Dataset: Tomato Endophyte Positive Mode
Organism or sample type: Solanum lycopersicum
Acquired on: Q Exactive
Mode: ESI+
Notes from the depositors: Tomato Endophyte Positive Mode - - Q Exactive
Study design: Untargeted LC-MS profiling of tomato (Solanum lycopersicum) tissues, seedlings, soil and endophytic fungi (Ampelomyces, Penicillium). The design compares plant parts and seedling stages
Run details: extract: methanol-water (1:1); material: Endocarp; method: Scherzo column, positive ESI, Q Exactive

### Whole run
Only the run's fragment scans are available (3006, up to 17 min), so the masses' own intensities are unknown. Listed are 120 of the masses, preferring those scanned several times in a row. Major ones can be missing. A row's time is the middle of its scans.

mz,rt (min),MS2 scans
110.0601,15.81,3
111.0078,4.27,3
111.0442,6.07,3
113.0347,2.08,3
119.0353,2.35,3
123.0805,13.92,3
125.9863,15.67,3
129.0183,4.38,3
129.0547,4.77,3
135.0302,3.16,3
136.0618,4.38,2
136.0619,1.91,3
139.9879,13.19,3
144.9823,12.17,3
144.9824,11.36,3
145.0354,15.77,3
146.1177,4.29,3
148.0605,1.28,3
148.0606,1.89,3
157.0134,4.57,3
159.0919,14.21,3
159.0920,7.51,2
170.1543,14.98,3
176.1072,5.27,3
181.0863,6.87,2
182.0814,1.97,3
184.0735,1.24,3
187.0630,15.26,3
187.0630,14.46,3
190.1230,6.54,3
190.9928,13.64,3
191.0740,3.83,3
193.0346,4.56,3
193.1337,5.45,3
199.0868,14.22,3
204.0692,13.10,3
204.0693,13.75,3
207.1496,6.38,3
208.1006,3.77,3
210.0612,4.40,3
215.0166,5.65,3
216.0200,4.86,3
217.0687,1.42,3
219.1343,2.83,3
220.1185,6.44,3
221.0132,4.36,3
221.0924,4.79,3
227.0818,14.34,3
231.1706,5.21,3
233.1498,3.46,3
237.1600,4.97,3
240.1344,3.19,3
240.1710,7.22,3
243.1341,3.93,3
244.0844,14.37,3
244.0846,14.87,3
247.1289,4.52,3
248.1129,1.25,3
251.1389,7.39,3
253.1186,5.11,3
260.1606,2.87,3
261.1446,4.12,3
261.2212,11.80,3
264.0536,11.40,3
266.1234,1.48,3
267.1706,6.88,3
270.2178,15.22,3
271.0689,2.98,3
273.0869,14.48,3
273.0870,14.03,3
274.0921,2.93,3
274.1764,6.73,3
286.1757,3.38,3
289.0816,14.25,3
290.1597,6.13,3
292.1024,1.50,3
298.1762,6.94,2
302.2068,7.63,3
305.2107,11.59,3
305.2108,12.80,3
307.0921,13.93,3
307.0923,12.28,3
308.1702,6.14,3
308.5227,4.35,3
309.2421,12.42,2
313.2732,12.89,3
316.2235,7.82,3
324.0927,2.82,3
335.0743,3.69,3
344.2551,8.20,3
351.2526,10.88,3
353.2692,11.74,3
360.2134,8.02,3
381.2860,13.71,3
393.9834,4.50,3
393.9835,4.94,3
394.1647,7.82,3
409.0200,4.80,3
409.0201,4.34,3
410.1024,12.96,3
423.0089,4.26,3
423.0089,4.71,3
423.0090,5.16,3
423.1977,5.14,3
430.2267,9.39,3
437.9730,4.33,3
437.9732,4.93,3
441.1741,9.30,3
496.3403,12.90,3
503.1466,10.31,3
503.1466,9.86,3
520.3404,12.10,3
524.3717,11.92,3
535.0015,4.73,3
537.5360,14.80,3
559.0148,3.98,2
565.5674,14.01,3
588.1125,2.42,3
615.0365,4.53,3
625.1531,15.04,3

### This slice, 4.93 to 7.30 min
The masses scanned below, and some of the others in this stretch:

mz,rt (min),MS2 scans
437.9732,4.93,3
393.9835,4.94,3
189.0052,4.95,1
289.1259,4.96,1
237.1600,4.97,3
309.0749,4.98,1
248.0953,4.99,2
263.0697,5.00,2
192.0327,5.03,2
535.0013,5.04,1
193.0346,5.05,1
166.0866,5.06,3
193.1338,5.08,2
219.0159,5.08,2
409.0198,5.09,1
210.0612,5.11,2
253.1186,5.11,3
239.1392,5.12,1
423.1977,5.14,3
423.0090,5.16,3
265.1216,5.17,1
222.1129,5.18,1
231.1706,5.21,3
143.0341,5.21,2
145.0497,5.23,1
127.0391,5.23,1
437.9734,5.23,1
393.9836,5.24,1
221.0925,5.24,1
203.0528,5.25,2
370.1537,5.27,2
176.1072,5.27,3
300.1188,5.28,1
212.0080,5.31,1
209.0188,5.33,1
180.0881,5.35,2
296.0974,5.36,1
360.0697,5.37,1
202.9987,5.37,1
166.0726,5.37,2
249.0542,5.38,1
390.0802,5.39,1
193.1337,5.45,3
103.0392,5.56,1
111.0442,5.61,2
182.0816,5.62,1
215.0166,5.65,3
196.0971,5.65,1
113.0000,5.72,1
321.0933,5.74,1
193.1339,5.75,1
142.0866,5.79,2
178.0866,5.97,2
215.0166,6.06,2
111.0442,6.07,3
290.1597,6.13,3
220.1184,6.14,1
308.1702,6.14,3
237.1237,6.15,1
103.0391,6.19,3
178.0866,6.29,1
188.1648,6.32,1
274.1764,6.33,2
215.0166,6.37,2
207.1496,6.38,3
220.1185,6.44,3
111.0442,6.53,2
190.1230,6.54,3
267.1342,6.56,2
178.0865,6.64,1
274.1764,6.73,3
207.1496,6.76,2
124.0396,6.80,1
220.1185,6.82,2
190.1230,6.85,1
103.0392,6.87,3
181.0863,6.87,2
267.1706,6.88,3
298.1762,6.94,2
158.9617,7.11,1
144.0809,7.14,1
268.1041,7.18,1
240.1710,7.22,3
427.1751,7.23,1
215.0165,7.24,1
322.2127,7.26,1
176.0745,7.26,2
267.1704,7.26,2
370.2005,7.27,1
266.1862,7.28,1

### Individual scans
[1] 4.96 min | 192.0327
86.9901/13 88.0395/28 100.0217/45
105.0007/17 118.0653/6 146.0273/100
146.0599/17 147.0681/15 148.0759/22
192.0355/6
Ion C6H10NO4S+, likely [M+H]+ of C6H9NO4S; structure open. Likely class: Carboxylic acids and derivatives.
Annotated peaks: 146.0273 C5H8NO2S+; 105.0007 C3H5O2S+; 100.0217 C4H6NS+; 88.0395 C3H6NO2+; 86.9901 C3H3OS+
Candidates for C6H9NO4S [M+H]+, with the chance of each: 2-methyl-1,3-thiazolidine-2,4-dicarboxylic acid, CC1(C(=O)O)NC(C(=O)O)CS1 (50%); 2-(carboxymethyl)-1,3-thiazolidine-4-carboxylic acid, O=C(O)CC1NC(C(=O)O)CS1 (8%); 2-methyl-1,3-thiazolidine-2,5-dicarboxylic acid, CC1(C(=O)O)NCC(C(=O)O)S1 (5%); thiomorpholine-3,5-dicarboxylic acid, O=C(O)C1CSCC(C(=O)O)N1 (4%); something else (33%)

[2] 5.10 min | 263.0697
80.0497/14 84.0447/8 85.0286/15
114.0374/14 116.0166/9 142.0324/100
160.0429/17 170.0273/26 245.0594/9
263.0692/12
The ion is C9H15N2O5S+. Likely class: Carboxylic acids and derivatives.
Annotated peaks: 263.0692 C9H15N2O5S+ (precursor); 245.0594 C9H13N2O4S+; 170.0273 C7H8NO2S+; 160.0429 C6H10NO2S+; 142.0324 C6H8NOS+; 116.0166 C4H6NOS+; 114.0374 C5H8NS+; 85.0286 C4H5O2+; 84.0447 C4H6NO+; 80.0497 C5H6N+
Candidates for C9H16N2O6S [M+H-H2O]+, with the chance of each: O=C(O)CCC(O)NC(CS)C(=O)NCC(=O)O (in silico) (16%); something else (84%)

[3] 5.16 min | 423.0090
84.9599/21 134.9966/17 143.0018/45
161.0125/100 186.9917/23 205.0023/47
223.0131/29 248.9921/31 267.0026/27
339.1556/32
The ion is best explained as C10H17O14P2+.
Annotated peaks: 267.0026 C4H13O9P2+; 248.9921 C4H11O8P2+; 223.0131 C3H13O7P2+; 205.0023 C3H11O6P2+; 186.9917 C3H9O5P2+; 161.0125 C2H11O4P2+; 143.0018 C2H9O3P2+

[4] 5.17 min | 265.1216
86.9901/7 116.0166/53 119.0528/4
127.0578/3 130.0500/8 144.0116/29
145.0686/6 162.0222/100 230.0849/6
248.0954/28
The ion is C10H21N2O4S+. Likely class: Carboxylic acids and derivatives.
Annotated peaks: 248.0954 C10H18NO4S+; 230.0849 C10H16NO3S+; 162.0222 C5H8NO3S+; 145.0686 C7H13OS+; 144.0116 C5H6NO2S+; 130.0500 C5H8NO3+; 119.0528 C5H11OS+; 116.0166 C4H6NOS+; 86.9901 C3H3OS+
Candidates for C10H20N2O4S [M+H]+, with the chance of each: 3-methylbutanol-cysteinylglycinezwitterion, CC(C)(CCO)SCC(N)C(=O)NCC(=O)O (17%); something else (83%)

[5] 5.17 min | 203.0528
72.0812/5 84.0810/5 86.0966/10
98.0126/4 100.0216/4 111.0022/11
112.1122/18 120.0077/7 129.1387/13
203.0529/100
No confident formula. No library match.

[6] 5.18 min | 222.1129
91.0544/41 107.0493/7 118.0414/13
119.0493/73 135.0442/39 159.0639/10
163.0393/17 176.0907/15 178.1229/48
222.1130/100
The ion is C12H16NO3+.
Annotated peaks: 222.1130 C12H16NO3+ (precursor); 178.1229 C11H16NO+; 163.0393 C9H7O3+; 135.0442 C8H7O2+; 119.0493 C8H7O+; 118.0414 C8H6O+•; 107.0493 C7H7O+; 91.0544 C7H7+

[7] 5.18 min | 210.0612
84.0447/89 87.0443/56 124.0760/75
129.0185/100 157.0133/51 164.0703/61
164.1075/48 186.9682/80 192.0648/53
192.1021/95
The ion is C6H12NO7+.

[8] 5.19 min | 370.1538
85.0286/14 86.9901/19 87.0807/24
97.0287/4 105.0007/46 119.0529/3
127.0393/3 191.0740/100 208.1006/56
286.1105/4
Ion C14H28NO8S+, likely [M+H]+ of C14H27NO8S; structure open.
Annotated peaks: 208.1006 C8H18NO3S+; 191.0740 C8H15O3S+; 105.0007 C3H5O2S+; 87.0807 C5H11O+; 86.9901 C3H3OS+; 85.0286 C4H5O2+

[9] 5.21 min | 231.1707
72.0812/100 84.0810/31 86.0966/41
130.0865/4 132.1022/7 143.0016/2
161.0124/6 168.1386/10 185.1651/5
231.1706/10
Formula C11H22N2O3, ion [M+H]+. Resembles ValylIsoleucine (CCC(C)C(NC(=O)C(N)C(C)C)C(=O)O) but not peak for peak; possibly an isomer.
Annotated peaks: 231.1706 C11H23N2O3+ (precursor); 185.1651 C10H21N2O+; 132.1022 C6H14NO2+; 86.0966 C5H12N+; 84.0810 C5H10N+; 72.0812 C4H10N+

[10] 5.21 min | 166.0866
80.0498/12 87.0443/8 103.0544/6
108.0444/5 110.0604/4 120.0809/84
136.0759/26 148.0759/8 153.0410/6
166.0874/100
The ion is C9H12NO2+.
Annotated peaks: 166.0874 C9H12NO2+ (precursor); 148.0759 C9H10NO+; 136.0759 C8H10NO+; 120.0809 C8H10N+; 110.0604 C6H8NO+; 108.0444 C6H6NO+; 103.0544 C8H7+; 87.0443 C4H7O2+; 80.0498 C5H6N+

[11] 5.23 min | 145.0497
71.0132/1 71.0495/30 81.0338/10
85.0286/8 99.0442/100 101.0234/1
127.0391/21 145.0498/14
The ion is C6H9O4+.
Annotated peaks: 145.0498 C6H9O4+ (precursor); 127.0391 C6H7O3+; 99.0442 C5H7O2+; 85.0286 C4H5O2+; 81.0338 C5H5O+; 71.0495 C4H7O+

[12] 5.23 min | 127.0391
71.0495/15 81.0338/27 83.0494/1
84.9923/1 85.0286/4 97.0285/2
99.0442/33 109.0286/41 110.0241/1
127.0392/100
The ion is C6H7O3+.
Annotated peaks: 127.0392 C6H7O3+ (precursor); 109.0286 C6H5O2+; 99.0442 C5H7O2+; 85.0286 C4H5O2+; 81.0338 C5H5O+; 71.0495 C4H7O+

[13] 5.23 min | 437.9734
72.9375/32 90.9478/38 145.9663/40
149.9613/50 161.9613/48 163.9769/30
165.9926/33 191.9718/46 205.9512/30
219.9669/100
Likely inorganic or metal-containing ion.

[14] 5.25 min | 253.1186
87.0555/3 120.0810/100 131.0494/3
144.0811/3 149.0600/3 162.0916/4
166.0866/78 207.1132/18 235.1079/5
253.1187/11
Formula C12H16N2O4, ion [M+H]+. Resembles Ser-phe (NC(CO)C(=O)NC(Cc1ccccc1)C(=O)O) but not peak for peak; possibly an isomer.
Annotated peaks: 253.1187 C12H17N2O4+ (precursor); 235.1079 C12H15N2O3+; 207.1132 C11H15N2O2+; 166.0866 C9H12NO2+; 162.0916 C10H12NO+; 149.0600 C9H9O2+; 144.0811 C10H10N+; 131.0494 C9H7O+; 120.0810 C8H10N+; 87.0555 C3H7N2O+

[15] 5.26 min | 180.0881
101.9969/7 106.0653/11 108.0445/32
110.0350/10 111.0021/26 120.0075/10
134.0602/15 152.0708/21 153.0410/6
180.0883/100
Ion C7H10N5O+, likely [M+H]+ of C7H9N5O; structure open.

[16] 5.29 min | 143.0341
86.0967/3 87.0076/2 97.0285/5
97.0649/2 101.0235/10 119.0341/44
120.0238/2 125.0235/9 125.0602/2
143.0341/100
The ion is C6H7O4+.

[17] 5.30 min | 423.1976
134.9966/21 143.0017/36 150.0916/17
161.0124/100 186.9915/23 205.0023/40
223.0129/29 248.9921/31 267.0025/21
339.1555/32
Likely metal adduct ion.

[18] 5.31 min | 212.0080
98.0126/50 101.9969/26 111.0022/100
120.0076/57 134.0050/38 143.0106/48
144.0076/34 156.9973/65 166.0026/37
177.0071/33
Neutral losses: CH2O2 to 166.0026. No confident formula. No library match.

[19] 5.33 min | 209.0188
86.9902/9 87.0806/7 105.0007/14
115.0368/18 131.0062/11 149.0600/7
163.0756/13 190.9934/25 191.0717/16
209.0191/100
No confident formula. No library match.

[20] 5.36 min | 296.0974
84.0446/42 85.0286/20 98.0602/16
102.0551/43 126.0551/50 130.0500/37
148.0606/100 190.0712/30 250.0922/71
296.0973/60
Ion C10H18NO9+, likely [M+H]+ of C10H17NO9; structure open. Likely class: Carboxylic acids and derivatives.
Annotated peaks: 296.0973 C10H18NO9+ (precursor); 250.0922 C9H16NO7+; 190.0712 C7H12NO5+; 148.0606 C5H10NO4+; 130.0500 C5H8NO3+; 126.0551 C6H8NO2+; 102.0551 C4H8NO2+; 98.0602 C5H8NO+; 85.0286 C4H5O2+; 84.0446 C4H6NO+
Candidates for C10H17NO9 [M+H]+, with the chance of each: O=C(O)CCC(NCC(O)C(O)C(O)C(=O)O)C(=O)O (in silico) (17%); something else (83%)

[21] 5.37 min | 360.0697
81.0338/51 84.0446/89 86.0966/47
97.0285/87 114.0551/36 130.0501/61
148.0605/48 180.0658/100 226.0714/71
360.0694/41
Ion C10H19NO11P+, likely [M+H]+ of C10H18NO11P; structure open.
Annotated peaks: 360.0694 C10H19NO11P+ (precursor); 180.0658 C9H10NO3+; 148.0605 C5H10NO4+; 130.0501 C5H8NO3+; 114.0551 C5H8NO2+; 97.0285 C5H5O2+; 86.0966 C5H12N+; 84.0446 C4H6NO+; 81.0338 C5H5O+
Candidates for C10H18NO11P [M+H]+, with the chance of each: O=C(O)CCC(NCC(=O)C(O)C(O)COP(=O)(O)O)C(=O)O (in silico) (11%); NC(CCC(=O)O)C(=O)C(=O)C(O)C(O)C(O)COP(=O)(O)O (3%); something else (86%)

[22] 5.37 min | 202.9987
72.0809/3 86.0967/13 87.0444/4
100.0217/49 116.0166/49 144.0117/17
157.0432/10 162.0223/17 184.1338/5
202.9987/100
No confident formula. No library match.

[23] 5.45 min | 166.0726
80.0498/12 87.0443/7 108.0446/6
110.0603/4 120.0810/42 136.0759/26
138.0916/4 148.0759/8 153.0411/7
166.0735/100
Ion C6H8N5O+, likely [M+H]+ of C6H7N5O; structure open.

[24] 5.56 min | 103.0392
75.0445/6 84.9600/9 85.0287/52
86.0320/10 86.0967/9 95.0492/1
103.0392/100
Neutral losses: H2O to 85.0287, CO to 75.0445. Small ions: 85.0287 C4H5O2+, 75.0445 C3H7O2+. No confident formula. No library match.

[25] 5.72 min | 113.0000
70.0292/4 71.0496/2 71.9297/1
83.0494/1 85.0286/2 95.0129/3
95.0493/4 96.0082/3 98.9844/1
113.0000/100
Ion formula probably CH6O4P+.

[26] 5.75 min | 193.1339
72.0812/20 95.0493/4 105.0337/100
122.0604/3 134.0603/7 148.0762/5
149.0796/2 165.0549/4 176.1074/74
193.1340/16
Tentatively Aminobutyl benzamide, NCCCCNC(=O)c1ccccc1 (C11H16N2O, [M+H]+).
Annotated peaks: 193.1340 C11H17N2O+ (precursor); 176.1074 C11H14NO+; 148.0762 C9H10NO+; 134.0603 C8H8NO+; 105.0337 C7H5O+; 95.0493 C6H7O+; 72.0812 C4H10N+
Candidates for C11H16N2O [M+H]+, with the chance of each: Aminobutyl benzamide, NCCCCNC(=O)c1ccccc1 (68%); something else (32%)

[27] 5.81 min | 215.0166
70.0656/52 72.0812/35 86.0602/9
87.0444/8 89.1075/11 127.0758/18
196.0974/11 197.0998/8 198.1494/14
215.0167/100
Small ions: 87.0444 C4H7O2+. No confident formula. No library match.

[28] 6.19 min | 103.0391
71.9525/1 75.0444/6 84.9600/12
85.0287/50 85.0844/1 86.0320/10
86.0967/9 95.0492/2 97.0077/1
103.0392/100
Neutral losses: H2O to 85.0287, CO to 75.0444. Small ions: 85.0287 C4H5O2+, 75.0444 C3H7O2+. No confident formula. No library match.

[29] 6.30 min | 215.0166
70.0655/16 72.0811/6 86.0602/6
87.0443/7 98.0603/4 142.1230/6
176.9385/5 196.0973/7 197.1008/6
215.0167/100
Small ions: 87.0443 C4H7O2+. No confident formula. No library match.

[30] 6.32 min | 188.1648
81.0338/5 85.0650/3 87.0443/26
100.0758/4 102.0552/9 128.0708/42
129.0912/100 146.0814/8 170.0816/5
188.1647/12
Ion C10H22NO2+, likely [M]+ of C10H22NO2; structure open. Likely class: Organonitrogen compounds.
Annotated peaks: 188.1647 C10H22NO2+ (precursor); 129.0912 C7H13O2+; 102.0552 C4H8NO2+; 87.0443 C4H7O2+; 81.0338 C5H5O+

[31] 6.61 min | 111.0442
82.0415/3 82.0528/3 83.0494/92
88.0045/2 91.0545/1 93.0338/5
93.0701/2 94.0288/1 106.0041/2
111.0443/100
Ion C6H7O2+, likely [M+H]+ of C6H6O2; structure open.
Annotated peaks: 111.0443 C6H7O2+ (precursor); 93.0338 C6H5O+; 83.0494 C5H7O+
Candidates for C6H6O2 [M+H]+, with the chance of each: Hydroquinone, Oc1ccc(O)cc1 (9%); Resorcinol, Oc1cccc(O)c1 (6%); Catechol, Oc1ccccc1O (6%); 5-Methylfurfural, Cc1ccc(C=O)o1 (4%); something else (75%)

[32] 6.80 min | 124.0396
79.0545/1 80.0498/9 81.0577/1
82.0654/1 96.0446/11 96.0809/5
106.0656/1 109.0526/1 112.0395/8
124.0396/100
Ion C6H6NO2+, likely [M+H]+ of C6H5NO2; structure open.
Annotated peaks: 124.0396 C6H6NO2+ (precursor); 96.0446 C5H6NO+; 80.0498 C5H6N+

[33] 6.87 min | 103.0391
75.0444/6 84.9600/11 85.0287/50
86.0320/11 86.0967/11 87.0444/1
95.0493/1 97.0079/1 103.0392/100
Neutral losses: H2O to 85.0287, CO to 75.0444. Small ions: 85.0287 C4H5O2+, 75.0444 C3H7O2+. No confident formula. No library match.

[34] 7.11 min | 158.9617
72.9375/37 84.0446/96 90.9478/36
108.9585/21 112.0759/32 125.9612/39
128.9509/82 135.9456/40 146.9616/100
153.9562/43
Likely salt cluster ion.

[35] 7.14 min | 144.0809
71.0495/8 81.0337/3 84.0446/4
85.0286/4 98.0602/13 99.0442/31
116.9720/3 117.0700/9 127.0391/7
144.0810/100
Ion formula probably C10H10N+.

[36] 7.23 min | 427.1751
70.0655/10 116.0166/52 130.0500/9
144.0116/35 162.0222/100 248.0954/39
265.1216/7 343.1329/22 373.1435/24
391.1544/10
Neutral losses: 3 H2O to 373.1435. Small ions: 130.0500 C5H8NO3+, 70.0655 C4H8N+. Ranked ion formulas (unconfirmed): C16H31N2O9S+ 0.21. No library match.

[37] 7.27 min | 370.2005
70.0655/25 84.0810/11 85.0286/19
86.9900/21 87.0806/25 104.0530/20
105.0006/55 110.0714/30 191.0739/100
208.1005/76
Small ions: 110.0714 C5H8N3+, 87.0806 C5H11O+, 85.0286 C4H5O2+, 84.0810 C5H10N+, 70.0655 C4H8N+. No confident formula. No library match.

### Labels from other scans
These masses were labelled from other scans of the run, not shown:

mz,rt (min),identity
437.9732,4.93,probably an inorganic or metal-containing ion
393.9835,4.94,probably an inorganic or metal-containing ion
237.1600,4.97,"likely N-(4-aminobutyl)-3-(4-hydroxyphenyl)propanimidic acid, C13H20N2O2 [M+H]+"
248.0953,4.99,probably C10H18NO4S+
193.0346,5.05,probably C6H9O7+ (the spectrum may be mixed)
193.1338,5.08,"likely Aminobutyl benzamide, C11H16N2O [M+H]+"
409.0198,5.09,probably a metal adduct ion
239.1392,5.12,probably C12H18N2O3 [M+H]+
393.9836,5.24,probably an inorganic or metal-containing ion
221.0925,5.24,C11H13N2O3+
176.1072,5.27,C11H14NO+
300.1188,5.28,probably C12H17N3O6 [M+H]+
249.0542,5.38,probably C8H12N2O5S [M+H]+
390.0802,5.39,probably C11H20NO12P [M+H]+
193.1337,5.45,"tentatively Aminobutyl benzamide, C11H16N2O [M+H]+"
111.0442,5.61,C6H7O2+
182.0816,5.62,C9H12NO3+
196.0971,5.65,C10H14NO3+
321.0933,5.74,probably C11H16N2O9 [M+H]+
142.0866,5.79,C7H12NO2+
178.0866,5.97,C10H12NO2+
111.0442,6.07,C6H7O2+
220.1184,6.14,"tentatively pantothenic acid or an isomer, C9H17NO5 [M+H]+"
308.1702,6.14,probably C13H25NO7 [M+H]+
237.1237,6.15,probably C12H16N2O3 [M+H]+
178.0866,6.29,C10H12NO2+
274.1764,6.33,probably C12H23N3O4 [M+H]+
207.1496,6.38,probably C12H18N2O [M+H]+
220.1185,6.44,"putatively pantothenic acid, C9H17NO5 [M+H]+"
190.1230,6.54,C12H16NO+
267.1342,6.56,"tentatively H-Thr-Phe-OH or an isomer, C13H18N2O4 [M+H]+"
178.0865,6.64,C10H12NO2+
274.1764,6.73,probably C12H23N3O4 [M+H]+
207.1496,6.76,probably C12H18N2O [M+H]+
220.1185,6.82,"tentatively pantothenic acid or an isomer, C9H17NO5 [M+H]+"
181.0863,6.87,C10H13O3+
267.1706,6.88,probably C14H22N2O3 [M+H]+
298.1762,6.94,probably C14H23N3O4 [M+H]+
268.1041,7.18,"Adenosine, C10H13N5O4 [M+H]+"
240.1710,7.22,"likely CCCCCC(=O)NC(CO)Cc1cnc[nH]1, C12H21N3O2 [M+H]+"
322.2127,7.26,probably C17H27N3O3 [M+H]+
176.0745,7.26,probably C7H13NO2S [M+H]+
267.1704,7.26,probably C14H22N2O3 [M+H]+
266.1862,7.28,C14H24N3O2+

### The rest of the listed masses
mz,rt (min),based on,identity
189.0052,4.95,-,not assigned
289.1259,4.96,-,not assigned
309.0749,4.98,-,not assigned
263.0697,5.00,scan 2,C9H15N2O5S+
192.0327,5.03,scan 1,probably C6H9NO4S [M+H]+
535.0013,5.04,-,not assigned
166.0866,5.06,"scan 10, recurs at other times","C9H12NO2+ (perhaps background, or a peak's tail)"
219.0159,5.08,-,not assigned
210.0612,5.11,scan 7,probably C6H12NO7+
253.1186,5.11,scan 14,"tentatively Ser-phe or an isomer, C12H16N2O4 [M+H]+"
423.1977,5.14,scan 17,probably a metal adduct ion
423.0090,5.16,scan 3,C10H17O14P2+
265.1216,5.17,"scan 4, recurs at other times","C10H21N2O4S+ (perhaps background, or a peak's tail)"
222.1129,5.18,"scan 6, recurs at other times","C12H16NO3+ (perhaps background, or a peak's tail)"
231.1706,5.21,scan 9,"tentatively ValylIsoleucine or an isomer, C11H22N2O3 [M+H]+"
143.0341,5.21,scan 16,probably C6H7O4+
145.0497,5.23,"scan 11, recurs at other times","C6H9O4+ (perhaps background, or a peak's tail)"
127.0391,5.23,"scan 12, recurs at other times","C6H7O3+ (perhaps background, or a peak's tail)"
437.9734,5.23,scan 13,probably an inorganic or metal-containing ion
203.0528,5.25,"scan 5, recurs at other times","not assigned (perhaps background, or a peak's tail)"
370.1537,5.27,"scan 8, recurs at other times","probably C14H27NO8S [M+H]+ (perhaps background, or a peak's tail)"
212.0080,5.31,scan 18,not assigned
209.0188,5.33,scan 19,not assigned
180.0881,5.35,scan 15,probably C7H9N5O [M+H]+
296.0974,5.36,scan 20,probably C10H17NO9 [M+H]+
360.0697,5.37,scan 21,probably C10H18NO11P [M+H]+
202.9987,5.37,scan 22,not assigned
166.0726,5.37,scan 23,probably C6H7N5O [M+H]+
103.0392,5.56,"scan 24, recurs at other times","not assigned (perhaps background, or a peak's tail)"
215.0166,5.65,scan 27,not assigned
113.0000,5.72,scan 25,tentatively CH6O4P+
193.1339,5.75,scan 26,"tentatively Aminobutyl benzamide, C11H16N2O [M+H]+"
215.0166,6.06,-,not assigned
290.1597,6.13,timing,probably [M+H-H2O]+ of the molecule that gives 308.1702 (C13H25NO7)
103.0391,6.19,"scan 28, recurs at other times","not assigned (perhaps background, or a peak's tail)"
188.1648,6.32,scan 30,probably C10H22NO2 [M]+
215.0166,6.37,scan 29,not assigned
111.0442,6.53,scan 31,probably C6H6O2 [M+H]+
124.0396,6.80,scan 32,probably C6H5NO2 [M+H]+
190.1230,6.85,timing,probably [M+H-NH3]+ of the molecule that gives 207.1496 (C12H18N2O)
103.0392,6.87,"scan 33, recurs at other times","not assigned (perhaps background, or a peak's tail)"
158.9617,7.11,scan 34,probably a salt cluster ion
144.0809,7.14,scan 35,tentatively C10H10N+
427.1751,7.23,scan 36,not assigned
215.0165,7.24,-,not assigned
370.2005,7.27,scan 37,not assigned

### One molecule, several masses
- At 6.14 min, 2 masses probably come from one molecule, C13H25NO7: 308.1702 [M+H]+ and 290.1597 [M+H-H2O]+.
- At 6.76 min, 2 masses probably come from one molecule, C12H18N2O: 207.1496 [M+H]+ and 190.1230 [M+H-NH3]+.